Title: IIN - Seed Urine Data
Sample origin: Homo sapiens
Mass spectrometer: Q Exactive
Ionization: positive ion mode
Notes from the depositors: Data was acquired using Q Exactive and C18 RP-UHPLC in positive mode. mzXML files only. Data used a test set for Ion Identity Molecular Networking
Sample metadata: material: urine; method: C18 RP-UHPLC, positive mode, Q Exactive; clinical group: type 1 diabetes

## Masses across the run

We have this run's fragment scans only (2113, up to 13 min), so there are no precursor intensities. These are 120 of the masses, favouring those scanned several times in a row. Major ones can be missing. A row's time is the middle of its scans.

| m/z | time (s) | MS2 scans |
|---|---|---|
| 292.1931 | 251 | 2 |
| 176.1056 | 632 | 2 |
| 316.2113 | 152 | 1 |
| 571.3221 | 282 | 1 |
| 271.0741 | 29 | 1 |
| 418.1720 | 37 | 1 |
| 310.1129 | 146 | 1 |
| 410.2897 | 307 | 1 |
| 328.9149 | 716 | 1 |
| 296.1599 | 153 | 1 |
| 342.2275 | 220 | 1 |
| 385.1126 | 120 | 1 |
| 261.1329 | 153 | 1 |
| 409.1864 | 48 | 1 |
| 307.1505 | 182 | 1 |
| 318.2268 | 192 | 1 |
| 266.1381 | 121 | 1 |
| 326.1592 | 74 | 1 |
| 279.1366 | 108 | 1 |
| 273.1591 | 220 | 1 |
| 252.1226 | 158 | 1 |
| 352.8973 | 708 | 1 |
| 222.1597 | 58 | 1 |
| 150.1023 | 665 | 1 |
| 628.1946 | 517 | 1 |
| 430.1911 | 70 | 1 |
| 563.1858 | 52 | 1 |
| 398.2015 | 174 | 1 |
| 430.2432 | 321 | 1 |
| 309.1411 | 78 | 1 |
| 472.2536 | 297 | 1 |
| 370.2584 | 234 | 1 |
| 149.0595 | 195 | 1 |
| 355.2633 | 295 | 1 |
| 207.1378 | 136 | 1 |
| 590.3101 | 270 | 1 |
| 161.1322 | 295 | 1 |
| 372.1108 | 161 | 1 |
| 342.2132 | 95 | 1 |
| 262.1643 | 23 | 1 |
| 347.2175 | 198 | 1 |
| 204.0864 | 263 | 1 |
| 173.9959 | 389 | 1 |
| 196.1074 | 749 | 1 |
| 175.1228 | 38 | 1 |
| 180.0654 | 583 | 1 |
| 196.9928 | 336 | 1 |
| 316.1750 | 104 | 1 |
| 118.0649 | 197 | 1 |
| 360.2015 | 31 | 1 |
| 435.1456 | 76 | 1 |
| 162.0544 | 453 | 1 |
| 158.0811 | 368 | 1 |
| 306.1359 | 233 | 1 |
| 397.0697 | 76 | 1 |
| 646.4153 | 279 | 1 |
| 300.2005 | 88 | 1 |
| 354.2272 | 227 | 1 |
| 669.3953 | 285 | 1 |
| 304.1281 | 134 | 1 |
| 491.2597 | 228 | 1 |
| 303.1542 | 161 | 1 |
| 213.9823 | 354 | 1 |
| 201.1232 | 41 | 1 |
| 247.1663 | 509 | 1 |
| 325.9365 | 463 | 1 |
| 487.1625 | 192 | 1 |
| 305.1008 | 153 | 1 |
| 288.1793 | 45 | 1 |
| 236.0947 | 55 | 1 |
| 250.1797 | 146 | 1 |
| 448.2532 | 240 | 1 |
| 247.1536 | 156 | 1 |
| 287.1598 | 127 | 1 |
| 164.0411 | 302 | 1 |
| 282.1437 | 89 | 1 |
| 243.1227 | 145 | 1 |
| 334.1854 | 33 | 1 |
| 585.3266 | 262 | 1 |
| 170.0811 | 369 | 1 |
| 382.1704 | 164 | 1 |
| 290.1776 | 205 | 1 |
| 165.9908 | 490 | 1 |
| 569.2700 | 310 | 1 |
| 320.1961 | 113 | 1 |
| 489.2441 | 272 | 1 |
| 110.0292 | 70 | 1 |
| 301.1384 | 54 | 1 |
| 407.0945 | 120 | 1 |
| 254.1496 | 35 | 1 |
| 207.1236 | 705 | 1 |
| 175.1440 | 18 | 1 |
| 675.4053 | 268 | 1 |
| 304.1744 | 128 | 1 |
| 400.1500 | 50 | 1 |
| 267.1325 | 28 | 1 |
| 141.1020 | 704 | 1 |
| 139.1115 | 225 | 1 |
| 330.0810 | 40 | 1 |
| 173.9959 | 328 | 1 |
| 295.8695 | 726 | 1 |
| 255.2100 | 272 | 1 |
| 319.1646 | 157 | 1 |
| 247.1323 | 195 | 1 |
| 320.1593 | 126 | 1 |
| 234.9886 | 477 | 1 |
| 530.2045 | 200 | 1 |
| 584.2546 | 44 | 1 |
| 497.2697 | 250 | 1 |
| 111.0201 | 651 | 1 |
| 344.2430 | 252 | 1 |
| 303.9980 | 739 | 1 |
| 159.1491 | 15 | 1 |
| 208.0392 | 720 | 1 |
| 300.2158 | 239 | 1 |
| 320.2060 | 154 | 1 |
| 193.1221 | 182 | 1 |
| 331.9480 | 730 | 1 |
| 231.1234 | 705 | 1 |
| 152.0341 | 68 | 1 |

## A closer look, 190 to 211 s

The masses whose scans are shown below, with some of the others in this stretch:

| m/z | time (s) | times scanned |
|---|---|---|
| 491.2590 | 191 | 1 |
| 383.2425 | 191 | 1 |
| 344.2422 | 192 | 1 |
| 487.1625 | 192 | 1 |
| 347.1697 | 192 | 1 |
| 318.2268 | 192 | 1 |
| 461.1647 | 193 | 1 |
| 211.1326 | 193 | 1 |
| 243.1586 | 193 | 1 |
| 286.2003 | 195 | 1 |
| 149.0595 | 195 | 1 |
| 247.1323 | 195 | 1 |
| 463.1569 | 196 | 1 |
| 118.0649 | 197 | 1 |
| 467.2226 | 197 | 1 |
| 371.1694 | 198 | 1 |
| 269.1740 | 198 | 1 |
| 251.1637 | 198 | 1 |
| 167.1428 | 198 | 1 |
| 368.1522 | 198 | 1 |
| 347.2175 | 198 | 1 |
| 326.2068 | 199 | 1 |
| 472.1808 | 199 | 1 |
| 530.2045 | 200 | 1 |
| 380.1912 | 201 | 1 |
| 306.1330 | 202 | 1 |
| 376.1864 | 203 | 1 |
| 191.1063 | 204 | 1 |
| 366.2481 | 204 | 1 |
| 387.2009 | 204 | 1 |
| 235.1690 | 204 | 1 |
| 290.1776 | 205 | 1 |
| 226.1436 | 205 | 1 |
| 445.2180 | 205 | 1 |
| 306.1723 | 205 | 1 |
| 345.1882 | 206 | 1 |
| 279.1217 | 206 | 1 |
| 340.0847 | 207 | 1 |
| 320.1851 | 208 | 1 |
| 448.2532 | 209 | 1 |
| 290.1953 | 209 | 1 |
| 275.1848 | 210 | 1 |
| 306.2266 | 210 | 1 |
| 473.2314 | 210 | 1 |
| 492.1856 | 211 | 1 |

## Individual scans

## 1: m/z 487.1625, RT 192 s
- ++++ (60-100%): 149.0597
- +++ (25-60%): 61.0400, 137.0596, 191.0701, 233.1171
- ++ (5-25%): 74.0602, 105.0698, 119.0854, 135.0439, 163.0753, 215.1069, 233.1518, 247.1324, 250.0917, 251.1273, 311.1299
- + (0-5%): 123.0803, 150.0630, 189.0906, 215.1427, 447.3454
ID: By mass alone: 119.0854 C9H11+, 105.0698 C8H9+, 74.0602 C3H8NO+. No formula scored well. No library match.

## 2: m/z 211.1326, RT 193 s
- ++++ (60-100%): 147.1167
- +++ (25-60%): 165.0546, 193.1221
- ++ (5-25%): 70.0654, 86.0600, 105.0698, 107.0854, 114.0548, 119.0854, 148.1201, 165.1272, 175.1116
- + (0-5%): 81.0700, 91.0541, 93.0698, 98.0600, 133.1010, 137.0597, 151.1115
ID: Formula only (level 4): ion C12H19O3+; adduct uncertain.
Peak formulas, by exact mass:
- 93.0698 C7H9+ (loss of C5H10O3)
- 105.0698 C8H9+ (loss of C4H10O3)
- 107.0854 C8H11+ (loss of C4H8O3)
- 119.0854 C9H11+ (loss of C3H8O3)
- 133.1010 C10H13+ (loss of C2H6O3)
- 147.1167 C11H15+ (loss of CH2O2 + H2O)
- 165.1272 C11H17O+ (loss of CH2O2)
- 175.1116 C12H15O+ (loss of 2 H2O)
- 193.1221 C12H17O2+ (loss of H2O)

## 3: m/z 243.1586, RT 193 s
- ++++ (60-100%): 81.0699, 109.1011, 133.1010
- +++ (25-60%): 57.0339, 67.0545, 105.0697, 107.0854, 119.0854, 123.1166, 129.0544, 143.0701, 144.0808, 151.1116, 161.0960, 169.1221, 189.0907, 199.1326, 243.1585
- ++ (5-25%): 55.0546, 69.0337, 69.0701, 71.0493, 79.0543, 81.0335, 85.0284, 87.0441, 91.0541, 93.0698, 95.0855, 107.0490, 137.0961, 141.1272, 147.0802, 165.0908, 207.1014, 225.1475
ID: Ion formula probably C13H23O4+. Confidence 0.66.
Peak formulas, by exact mass:
- 55.0546 C4H7+ (loss of C9H16O4)
- 57.0339 C3H5O+ (loss of C10H18O3)
- 67.0545 C5H7+ (loss of C8H16O4)
- 69.0337 C4H5O+ (loss of C9H18O3)
- 69.0701 C5H9+ (loss of C8H14O4)
- 71.0493 C4H7O+ (loss of C9H16O3)
- 79.0543 C6H7+ (loss of C7H16O4)
- 81.0335 C5H5O+ (loss of C8H18O3)
- 81.0699 C6H9+ (loss of C7H14O4)
- 85.0284 C4H5O2+ (loss of C9H18O2)
- 87.0441 C4H7O2+ (loss of C9H16O2)
- 91.0541 C7H7+
- 93.0698 C7H9+ (loss of C6H14O4)
- 95.0855 C7H11+ (loss of C6H12O4)
- 105.0697 C8H9+
- 107.0490 C7H7O+
- 107.0854 C8H11+ (loss of C5H12O4)
- 109.1011 C8H13+ (loss of C5H10O4)
- 119.0854 C9H11+
- 123.1166 C9H15+ (loss of C4H8O4)
- 129.0544 C6H9O3+ (loss of C7H14O)
- 133.1010 C10H13+
- 137.0961 C9H13O+ (loss of C4H10O3)
- 141.1272 C9H17O+ (loss of C4H6O3)
- 143.0701 C7H11O3+ (loss of C6H12O)
- 147.0802 C10H11O+
- 151.1116 C10H15O+ (loss of C3H8O3)
- 161.0960 C11H13O+
- 165.0908 C10H13O2+
- 169.1221 C10H17O2+ (loss of C3H6O2)
- 199.1326 C11H19O3+ (loss of C2H4O)
- 225.1475 C13H21O3+ (loss of H2O)
- 243.1585 C13H23O4+ precursor

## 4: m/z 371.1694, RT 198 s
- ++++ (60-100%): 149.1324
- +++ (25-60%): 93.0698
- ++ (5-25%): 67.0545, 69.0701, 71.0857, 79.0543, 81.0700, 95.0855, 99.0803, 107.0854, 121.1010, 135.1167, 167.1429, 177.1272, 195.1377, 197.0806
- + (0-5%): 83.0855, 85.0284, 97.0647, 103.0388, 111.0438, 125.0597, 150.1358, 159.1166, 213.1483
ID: Composition C18H27O8+; not identified further. This ion alone may not settle the call. Confidence 0.96.
Peak formulas, by exact mass:
- 67.0545 C5H7+
- 69.0701 C5H9+
- 71.0857 C5H11+
- 79.0543 C6H7+
- 81.0700 C6H9+
- 93.0698 C7H9+
- 95.0855 C7H11+
- 99.0803 C6H11O+
- 103.0388 C4H7O3+
- 107.0854 C8H11+
- 121.1010 C9H13+
- 135.1167 C10H15+
- 149.1324 C11H17+
- 159.1166 C12H15+
- 167.1429 C11H19O+
- 177.1272 C12H17O+ (loss of C6H10O7)
- 195.1377 C12H19O2+ (loss of C6H8O6)
- 197.0806 C10H13O4+ (loss of C8H14O4)
- 213.1483 C12H21O3+ (loss of C6H6O5)

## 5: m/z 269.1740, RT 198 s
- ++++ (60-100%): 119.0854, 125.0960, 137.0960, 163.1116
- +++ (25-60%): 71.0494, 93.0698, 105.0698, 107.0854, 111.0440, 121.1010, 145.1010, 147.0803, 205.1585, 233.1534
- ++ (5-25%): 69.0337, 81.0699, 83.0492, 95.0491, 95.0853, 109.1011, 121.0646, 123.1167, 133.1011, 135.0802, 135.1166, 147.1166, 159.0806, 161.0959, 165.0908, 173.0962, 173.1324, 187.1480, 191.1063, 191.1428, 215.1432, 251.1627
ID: C15H25O4+; most likely C15H24O4 as [M+H]+. No structure assigned. Confidence 0.75.
Peak formulas, by exact mass:
- 69.0337 C4H5O+
- 71.0494 C4H7O+ (loss of C11H18O3)
- 81.0699 C6H9+ (loss of C9H16O4)
- 83.0492 C5H7O+ (loss of C10H18O3)
- 93.0698 C7H9+ (loss of C8H16O4)
- 95.0491 C6H7O+ (loss of C9H18O3)
- 95.0853 C7H11+ (loss of C8H14O4)
- 105.0698 C8H9+ (loss of C7H16O4)
- 107.0854 C8H11+ (loss of C7H14O4)
- 109.1011 C8H13+ (loss of C7H12O4)
- 111.0440 C6H7O2+ (loss of C9H18O2)
- 119.0854 C9H11+ (loss of C6H14O4)
- 121.0646 C8H9O+ (loss of C7H16O3)
- 121.1010 C9H13+ (loss of C6H12O4)
- 123.1167 C9H15+ (loss of C6H10O4)
- 125.0960 C8H13O+ (loss of C7H12O3)
- 133.1011 C10H13+ (loss of C5H12O4)
- 135.0802 C9H11O+ (loss of C6H14O3)
- 135.1166 C10H15+ (loss of C5H10O4)
- 137.0960 C9H13O+ (loss of C6H12O3)
- 145.1010 C11H13+
- 147.0803 C10H11O+
- 147.1166 C11H15+ (loss of C4H10O4)
- 163.1116 C11H15O+ (loss of C4H10O3)
- 165.0908 C10H13O2+ (loss of C5H12O2)
- 173.0962 C12H13O+
- 173.1324 C13H17+
- 187.1480 C14H19+
- 191.1063 C12H15O2+
- 191.1428 C13H19O+ (loss of C2H6O3)
- 205.1585 C14H21O+ (loss of CH2O2 + H2O)
- 215.1432 C15H19O+ (loss of 3 H2O)
- 233.1534 C15H21O2+ (loss of 2 H2O)

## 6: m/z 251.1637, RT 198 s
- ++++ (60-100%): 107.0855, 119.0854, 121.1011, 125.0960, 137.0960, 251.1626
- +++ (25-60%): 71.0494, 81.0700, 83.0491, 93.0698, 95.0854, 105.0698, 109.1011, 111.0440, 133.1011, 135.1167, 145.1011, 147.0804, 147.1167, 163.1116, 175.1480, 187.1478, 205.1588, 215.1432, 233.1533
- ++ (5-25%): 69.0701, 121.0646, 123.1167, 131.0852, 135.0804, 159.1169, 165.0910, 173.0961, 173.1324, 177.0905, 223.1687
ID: Comes out with scan 5, and together they fit one molecule, C15H24O4, as [M+H]+ there and [M+H-H2O]+ here. The ion is then C15H23O3+.
Peak formulas, by exact mass:
- 69.0701 C5H9+ (loss of C10H14O3)
- 71.0494 C4H7O+ (loss of C11H16O2)
- 81.0700 C6H9+ (loss of C9H14O3)
- 83.0491 C5H7O+ (loss of C10H16O2)
- 93.0698 C7H9+ (loss of C8H14O3)
- 95.0854 C7H11+ (loss of C8H12O3)
- 105.0698 C8H9+ (loss of C7H14O3)
- 107.0855 C8H11+ (loss of C7H12O3)
- 109.1011 C8H13+ (loss of C7H10O3)
- 111.0440 C6H7O2+ (loss of C9H16O)
- 119.0854 C9H11+ (loss of C6H12O3)
- 121.0646 C8H9O+ (loss of C7H14O2)
- 121.1011 C9H13+ (loss of C6H10O3)
- 123.1167 C9H15+ (loss of C6H8O3)
- 125.0960 C8H13O+ (loss of C7H10O2)
- 131.0852 C10H11+ (loss of C5H12O3)
- 133.1011 C10H13+ (loss of C5H10O3)
- 135.0804 C9H11O+ (loss of C6H12O2)
- 135.1167 C10H15+ (loss of C5H8O3)
- 137.0960 C9H13O+ (loss of C6H10O2)
- 145.1011 C11H13+ (loss of C4H10O3)
- 147.0804 C10H11O+ (loss of C5H12O2)
- 147.1167 C11H15+ (loss of C4H8O3)
- 159.1169 C12H15+ (loss of C3H8O3)
- 163.1116 C11H15O+ (loss of C4H8O2)
- 165.0910 C10H13O2+ (loss of C5H10O)
- 173.0961 C12H13O+
- 173.1324 C13H17+ (loss of C2H6O3)
- 175.1480 C13H19+ (loss of C2H4O3)
- 177.0905 C11H13O2+ (loss of C4H10O)
- 187.1478 C14H19+ (loss of CH2O2 + H2O)
- 205.1588 C14H21O+ (loss of CH2O2)
- 215.1432 C15H19O+ (loss of 2 H2O)
- 223.1687 C14H23O2+ (loss of CO)
- 233.1533 C15H21O2+ (loss of H2O)
- 251.1626 C15H23O3+ precursor

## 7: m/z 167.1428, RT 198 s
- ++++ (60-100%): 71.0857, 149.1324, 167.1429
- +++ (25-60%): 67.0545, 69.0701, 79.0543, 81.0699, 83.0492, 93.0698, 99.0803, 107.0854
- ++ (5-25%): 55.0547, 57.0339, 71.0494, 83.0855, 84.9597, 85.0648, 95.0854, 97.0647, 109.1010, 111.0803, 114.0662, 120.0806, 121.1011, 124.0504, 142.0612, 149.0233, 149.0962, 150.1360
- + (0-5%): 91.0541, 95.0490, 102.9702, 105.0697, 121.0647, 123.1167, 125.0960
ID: Composition C11H19O+; not identified further. Confidence 1.00.
Peak formulas, by exact mass:
- 55.0547 C4H7+ (loss of C7H12O)
- 57.0339 C3H5O+ (loss of C8H14)
- 67.0545 C5H7+ (loss of C6H12O)
- 69.0701 C5H9+ (loss of C6H10O)
- 71.0494 C4H7O+ (loss of C7H12)
- 71.0857 C5H11+ (loss of C6H8O)
- 79.0543 C6H7+ (loss of C5H12O)
- 81.0699 C6H9+ (loss of C5H10O)
- 83.0492 C5H7O+ (loss of C6H12)
- 83.0855 C6H11+ (loss of C5H8O)
- 85.0648 C5H9O+ (loss of C6H10)
- 93.0698 C7H9+ (loss of C4H10O)
- 95.0854 C7H11+ (loss of C4H8O)
- 97.0647 C6H9O+ (loss of C5H10)
- 99.0803 C6H11O+ (loss of C5H8)
- 107.0854 C8H11+ (loss of C3H8O)
- 109.1010 C8H13+ (loss of C3H6O)
- 111.0803 C7H11O+ (loss of C4H8)
- 121.1011 C9H13+ (loss of C2H6O)
- 123.1167 C9H15+ (loss of C2H4O)
- 149.1324 C11H17+ (loss of H2O)
- 167.1429 C11H19O+ precursor

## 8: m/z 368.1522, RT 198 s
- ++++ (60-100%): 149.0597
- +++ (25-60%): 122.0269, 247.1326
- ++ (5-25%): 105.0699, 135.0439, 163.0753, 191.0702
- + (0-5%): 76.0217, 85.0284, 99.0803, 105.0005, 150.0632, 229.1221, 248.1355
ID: C18H26NO5S+; most likely C18H25NO5S as [M+H]+. No structure assigned. Confidence 0.94.
Peak formulas, by exact mass:
- 76.0217 C2H6NS+
- 105.0699 C8H9+
- 122.0269 C3H8NO2S+
- 135.0439 C8H7O2+
- 149.0597 C9H9O2+
- 163.0753 C10H11O2+
- 191.0702 C11H11O3+ (loss of C7H15NO2S)
- 229.1221 C15H17O2+ (loss of C3H9NO3S)
- 247.1326 C15H19O3+ (loss of C3H7NO2S)

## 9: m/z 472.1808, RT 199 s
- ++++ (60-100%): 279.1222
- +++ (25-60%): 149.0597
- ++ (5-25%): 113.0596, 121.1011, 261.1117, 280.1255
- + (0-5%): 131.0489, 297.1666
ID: C21H30NO11+; most likely C21H26O11 as [M+NH4]+. No structure assigned. Confidence 0.96.
Peak formulas, by exact mass:
- 113.0596 C6H9O2+
- 121.1011 C9H13+
- 149.0597 C9H9O2+
- 261.1117 C15H17O4+
- 279.1222 C15H19O5+ (loss of C6H11NO6)

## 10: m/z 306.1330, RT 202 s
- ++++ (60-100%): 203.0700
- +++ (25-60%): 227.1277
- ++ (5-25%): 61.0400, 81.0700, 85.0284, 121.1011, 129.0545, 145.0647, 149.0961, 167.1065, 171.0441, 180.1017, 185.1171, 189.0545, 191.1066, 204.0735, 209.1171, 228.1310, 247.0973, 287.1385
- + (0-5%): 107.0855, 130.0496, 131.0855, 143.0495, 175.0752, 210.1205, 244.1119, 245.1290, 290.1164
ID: Composition C16H20NO5+; not identified further. Confidence 0.93.
Peak formulas, by exact mass:
- 81.0700 C6H9+
- 85.0284 C4H5O2+
- 121.1011 C9H13+ (loss of C7H7NO5)
- 129.0545 C6H9O3+ (loss of C10H11NO2)
- 143.0495 C10H7O+ (loss of C6H13NO4)
- 145.0647 C10H9O+ (loss of C6H11NO4)
- 149.0961 C10H13O+ (loss of C6H7NO4)
- 167.1065 C10H15O2+ (loss of C6H5NO3)
- 171.0441 C11H7O2+ (loss of C5H13NO3)
- 175.0752 C11H11O2+ (loss of C5H9NO3)
- 180.1017 C10H14NO2+ (loss of C6H6O3)
- 185.1171 C10H17O3+ (loss of C6H3NO2)
- 189.0545 C11H9O3+ (loss of C5H11NO2)
- 191.1066 C12H15O2+ (loss of C4H5NO3)
- 203.0700 C12H11O3+ (loss of C4H9NO2)
- 209.1171 C12H17O3+ (loss of C4H3NO2)
- 247.0973 C14H15O4+ (loss of C2H5NO)

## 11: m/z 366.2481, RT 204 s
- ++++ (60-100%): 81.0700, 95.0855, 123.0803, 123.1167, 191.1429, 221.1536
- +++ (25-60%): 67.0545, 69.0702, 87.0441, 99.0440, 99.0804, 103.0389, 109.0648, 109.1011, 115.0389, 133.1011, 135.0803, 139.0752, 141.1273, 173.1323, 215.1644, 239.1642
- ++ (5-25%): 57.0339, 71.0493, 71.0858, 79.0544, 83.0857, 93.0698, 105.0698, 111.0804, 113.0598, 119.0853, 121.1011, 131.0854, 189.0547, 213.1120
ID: C17H36NO7+; most likely C17H32O7 as [M+NH4]+. No structure assigned. Confidence 0.94.
Peak formulas, by exact mass:
- 57.0339 C3H5O+
- 67.0545 C5H7+
- 69.0702 C5H9+
- 71.0493 C4H7O+
- 71.0858 C5H11+
- 79.0544 C6H7+
- 81.0700 C6H9+
- 83.0857 C6H11+
- 87.0441 C4H7O2+
- 93.0698 C7H9+
- 95.0855 C7H11+
- 99.0440 C5H7O2+
- 99.0804 C6H11O+
- 103.0389 C4H7O3+
- 105.0698 C8H9+
- 109.0648 C7H9O+
- 109.1011 C8H13+
- 111.0804 C7H11O+
- 113.0598 C6H9O2+
- 115.0389 C5H7O3+
- 119.0853 C9H11+
- 121.1011 C9H13+
- 123.0803 C8H11O+
- 123.1167 C9H15+
- 131.0854 C10H11+
- 133.1011 C10H13+
- 135.0803 C9H11O+
- 139.0752 C8H11O2+
- 141.1273 C9H17O+
- 173.1323 C13H17+
- 191.1429 C13H19O+
- 215.1644 C12H23O3+ (loss of C5H13NO4)
- 221.1536 C14H21O2+
- 239.1642 C14H23O3+

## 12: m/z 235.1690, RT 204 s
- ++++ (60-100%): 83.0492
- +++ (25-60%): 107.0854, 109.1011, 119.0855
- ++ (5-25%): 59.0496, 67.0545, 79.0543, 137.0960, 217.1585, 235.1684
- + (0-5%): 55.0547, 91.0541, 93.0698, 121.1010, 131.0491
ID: Composition C15H23O2+; not identified further. Confidence 1.00. Class: Prenol lipids.
Peak formulas, by exact mass:
- 55.0547 C4H7+ (loss of C11H16O2)
- 59.0496 C3H7O+ (loss of C12H16O)
- 67.0545 C5H7+ (loss of C10H16O2)
- 79.0543 C6H7+ (loss of C9H16O2)
- 83.0492 C5H7O+ (loss of C10H16O)
- 91.0541 C7H7+ (loss of C8H16O2)
- 93.0698 C7H9+ (loss of C8H14O2)
- 107.0854 C8H11+ (loss of C7H12O2)
- 109.1011 C8H13+ (loss of C7H10O2)
- 119.0855 C9H11+ (loss of C6H12O2)
- 137.0960 C9H13O+ (loss of C6H10O)
- 217.1585 C15H21O+ (loss of H2O)
- 235.1684 C15H23O2+ precursor

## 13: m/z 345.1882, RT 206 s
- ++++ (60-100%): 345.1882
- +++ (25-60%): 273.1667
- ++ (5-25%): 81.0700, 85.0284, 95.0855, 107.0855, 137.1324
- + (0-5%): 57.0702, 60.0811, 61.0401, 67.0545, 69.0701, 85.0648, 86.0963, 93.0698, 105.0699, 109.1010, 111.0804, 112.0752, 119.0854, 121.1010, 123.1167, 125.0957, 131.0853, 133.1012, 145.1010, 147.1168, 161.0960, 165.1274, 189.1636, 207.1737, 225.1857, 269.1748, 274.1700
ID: C15H30NaO7+; most likely C15H30O7 as [M+Na]+. No structure assigned. This ion alone may not settle the call. Confidence 0.90.
Peak formulas, by exact mass:
- 57.0702 C4H9+
- 69.0701 C5H9+
- 81.0700 C6H9+
- 85.0284 C4H5O2+
- 85.0648 C5H9O+
- 93.0698 C7H9+
- 95.0855 C7H11+
- 107.0855 C8H11+
- 109.1010 C8H13+
- 119.0854 C9H11+
- 123.1167 C9H15+
- 125.0957 C8H13O+
- 133.1012 C10H13+
- 137.1324 C10H17+
- 147.1168 C11H15+
- 165.1274 C11H17O+
- 207.1737 C14H23O+
- 225.1857 C14H25O2+
- 269.1748 C15H25O4+
- 273.1667 C12H26NaO5+ (loss of C3H4O2)
- 345.1882 C15H30NaO7+ precursor

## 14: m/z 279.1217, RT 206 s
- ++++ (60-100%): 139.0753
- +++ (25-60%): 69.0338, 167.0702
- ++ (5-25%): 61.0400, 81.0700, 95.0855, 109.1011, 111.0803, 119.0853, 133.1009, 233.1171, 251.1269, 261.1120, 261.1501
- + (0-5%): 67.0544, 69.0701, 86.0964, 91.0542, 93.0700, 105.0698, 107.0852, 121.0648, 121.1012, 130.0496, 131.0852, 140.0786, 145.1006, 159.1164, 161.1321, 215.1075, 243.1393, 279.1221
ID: Ion formula probably C15H19O5+. Confidence 0.78.
Peak formulas, by exact mass:
- 69.0338 C4H5O+
- 81.0700 C6H9+ (loss of C9H10O5)
- 93.0700 C7H9+ (loss of C8H10O5)
- 95.0855 C7H11+ (loss of C8H8O5)
- 109.1011 C8H13+ (loss of C7H6O5)
- 111.0803 C7H11O+ (loss of C8H8O4)
- 119.0853 C9H11+ (loss of C6H8O5)
- 133.1009 C10H13+ (loss of C5H6O5)
- 139.0753 C8H11O2+ (loss of C7H8O3)
- 167.0702 C9H11O3+ (loss of C6H8O2)
- 233.1171 C14H17O3+ (loss of CH2O2)
- 251.1269 C14H19O4+ (loss of CO)
- 261.1120 C15H17O4+ (loss of H2O)
- 279.1221 C15H19O5+ precursor

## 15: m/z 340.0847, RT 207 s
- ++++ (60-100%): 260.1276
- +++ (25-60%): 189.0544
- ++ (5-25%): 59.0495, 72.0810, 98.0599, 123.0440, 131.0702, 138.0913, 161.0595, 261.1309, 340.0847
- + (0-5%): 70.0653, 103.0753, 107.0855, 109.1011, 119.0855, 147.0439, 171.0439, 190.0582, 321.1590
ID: C15H18NO6S+; most likely C15H17NO6S as [M+H]+. No structure assigned. Confidence 0.91.
Possible structures for C15H17NO6S [M+H]+ (probability):
- 0.05 O=C(C=CC=Cc1ccc(OS(=O)(=O)O)c(O)c1)N1CCCC1 (in silico)
- 0.05 O=C(C=CC=Cc1ccc(O)c(OS(=O)(=O)O)c1)N1CCCC1 (in silico)
- 0.90 something else
Peak formulas, by exact mass:
- 59.0495 C3H7O+
- 70.0653 C4H8N+
- 72.0810 C4H10N+
- 98.0599 C5H8NO+
- 119.0855 C9H11+
- 123.0440 C7H7O2+
- 131.0702 C6H11O3+
- 138.0913 C8H12NO+
- 147.0439 C9H7O2+ (loss of C6H11NO4S)
- 161.0595 C10H9O2+ (loss of C5H9NO4S)
- 189.0544 C11H9O3+ (loss of C4H9NO3S)
- 260.1276 C15H18NO3+ (loss of SO3)
- 340.0847 C15H18NO6S+ precursor

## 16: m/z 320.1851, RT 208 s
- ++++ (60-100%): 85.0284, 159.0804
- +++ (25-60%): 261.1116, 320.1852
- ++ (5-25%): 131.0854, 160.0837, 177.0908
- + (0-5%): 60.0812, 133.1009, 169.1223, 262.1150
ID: Composition C18H26NO4+; not identified further. Confidence 1.00.
Peak formulas, by exact mass:
- 60.0812 C3H10N+
- 85.0284 C4H5O2+
- 131.0854 C10H11+ (loss of C8H15NO4)
- 159.0804 C11H11O+ (loss of C7H15NO3)
- 177.0908 C11H13O2+ (loss of C7H13NO2)
- 261.1116 C15H17O4+ (loss of C3H9N)
- 320.1852 C18H26NO4+ precursor

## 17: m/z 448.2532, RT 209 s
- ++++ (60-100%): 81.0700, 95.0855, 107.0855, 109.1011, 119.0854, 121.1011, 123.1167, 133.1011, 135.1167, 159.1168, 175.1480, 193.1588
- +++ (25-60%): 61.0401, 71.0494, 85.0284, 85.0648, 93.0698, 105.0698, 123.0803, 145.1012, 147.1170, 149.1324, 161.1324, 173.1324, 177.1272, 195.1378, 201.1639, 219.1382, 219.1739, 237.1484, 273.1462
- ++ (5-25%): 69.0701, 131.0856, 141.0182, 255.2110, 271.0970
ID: C21H38NO9+; most likely C21H34O9 as [M+NH4]+. No structure assigned. Confidence 0.93.
Peak formulas, by exact mass:
- 69.0701 C5H9+
- 71.0494 C4H7O+
- 81.0700 C6H9+
- 85.0284 C4H5O2+
- 85.0648 C5H9O+
- 93.0698 C7H9+
- 95.0855 C7H11+
- 105.0698 C8H9+
- 107.0855 C8H11+
- 109.1011 C8H13+
- 119.0854 C9H11+
- 121.1011 C9H13+
- 123.0803 C8H11O+
- 123.1167 C9H15+
- 131.0856 C10H11+
- 133.1011 C10H13+
- 135.1167 C10H15+
- 141.0182 C6H5O4+
- 145.1012 C11H13+
- 147.1170 C11H15+
- 149.1324 C11H17+
- 159.1168 C12H15+
- 161.1324 C12H17+
- 173.1324 C13H17+
- 175.1480 C13H19+
- 177.1272 C12H17O+
- 193.1588 C13H21O+
- 195.1378 C12H19O2+
- 201.1639 C15H21+
- 219.1382 C14H19O2+
- 219.1739 C15H23O+
- 237.1484 C14H21O3+
- 255.2110 C19H27+

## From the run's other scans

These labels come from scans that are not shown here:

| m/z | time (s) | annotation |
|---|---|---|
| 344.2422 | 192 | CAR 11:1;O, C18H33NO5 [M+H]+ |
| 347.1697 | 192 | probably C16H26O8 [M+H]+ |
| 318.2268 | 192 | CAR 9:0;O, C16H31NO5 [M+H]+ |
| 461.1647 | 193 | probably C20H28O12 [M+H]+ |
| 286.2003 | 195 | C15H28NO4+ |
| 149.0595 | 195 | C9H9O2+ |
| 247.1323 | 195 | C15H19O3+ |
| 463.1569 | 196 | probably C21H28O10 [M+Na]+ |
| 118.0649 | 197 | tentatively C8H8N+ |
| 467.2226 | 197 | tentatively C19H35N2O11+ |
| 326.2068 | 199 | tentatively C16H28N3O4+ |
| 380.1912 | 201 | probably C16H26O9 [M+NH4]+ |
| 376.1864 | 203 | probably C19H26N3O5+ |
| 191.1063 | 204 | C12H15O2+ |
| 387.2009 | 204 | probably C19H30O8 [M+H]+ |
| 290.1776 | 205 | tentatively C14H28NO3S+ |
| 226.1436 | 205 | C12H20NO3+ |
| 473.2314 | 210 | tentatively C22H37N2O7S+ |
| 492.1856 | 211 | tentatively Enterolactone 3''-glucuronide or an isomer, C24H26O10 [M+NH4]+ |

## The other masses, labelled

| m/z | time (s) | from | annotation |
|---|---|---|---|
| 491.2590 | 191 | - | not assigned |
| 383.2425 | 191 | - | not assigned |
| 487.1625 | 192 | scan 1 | not assigned |
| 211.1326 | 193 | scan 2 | C12H19O3+ |
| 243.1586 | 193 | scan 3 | tentatively C13H23O4+ |
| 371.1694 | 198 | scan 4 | probably C18H27O8+ |
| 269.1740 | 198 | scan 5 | probably C15H24O4 [M+H]+ |
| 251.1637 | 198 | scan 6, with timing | probably [M+H-H2O]+ of the molecule that gives 269.1740 (C15H24O4) |
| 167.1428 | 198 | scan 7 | C11H19O+ |
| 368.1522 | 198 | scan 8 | probably C18H25NO5S [M+H]+ |
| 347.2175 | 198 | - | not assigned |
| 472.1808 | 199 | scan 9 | probably C21H26O11 [M+NH4]+ |
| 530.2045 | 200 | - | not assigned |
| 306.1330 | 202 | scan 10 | C16H20NO5+ |
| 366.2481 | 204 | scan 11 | probably C17H32O7 [M+NH4]+ |
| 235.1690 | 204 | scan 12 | C15H23O2+ |
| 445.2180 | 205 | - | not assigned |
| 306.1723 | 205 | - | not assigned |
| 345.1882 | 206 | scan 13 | probably C15H30O7 [M+Na]+ |
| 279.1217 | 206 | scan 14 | tentatively C15H19O5+ |
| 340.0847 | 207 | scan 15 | probably C15H17NO6S [M+H]+ |
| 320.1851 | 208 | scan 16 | C18H26NO4+ |
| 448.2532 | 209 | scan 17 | probably C21H34O9 [M+NH4]+ |
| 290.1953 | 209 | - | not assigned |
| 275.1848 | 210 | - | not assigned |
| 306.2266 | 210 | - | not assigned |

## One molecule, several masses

- At 198 s, 2 masses probably come from one molecule, C15H24O4: 269.1740 [M+H]+ and 251.1637 [M+H-H2O]+.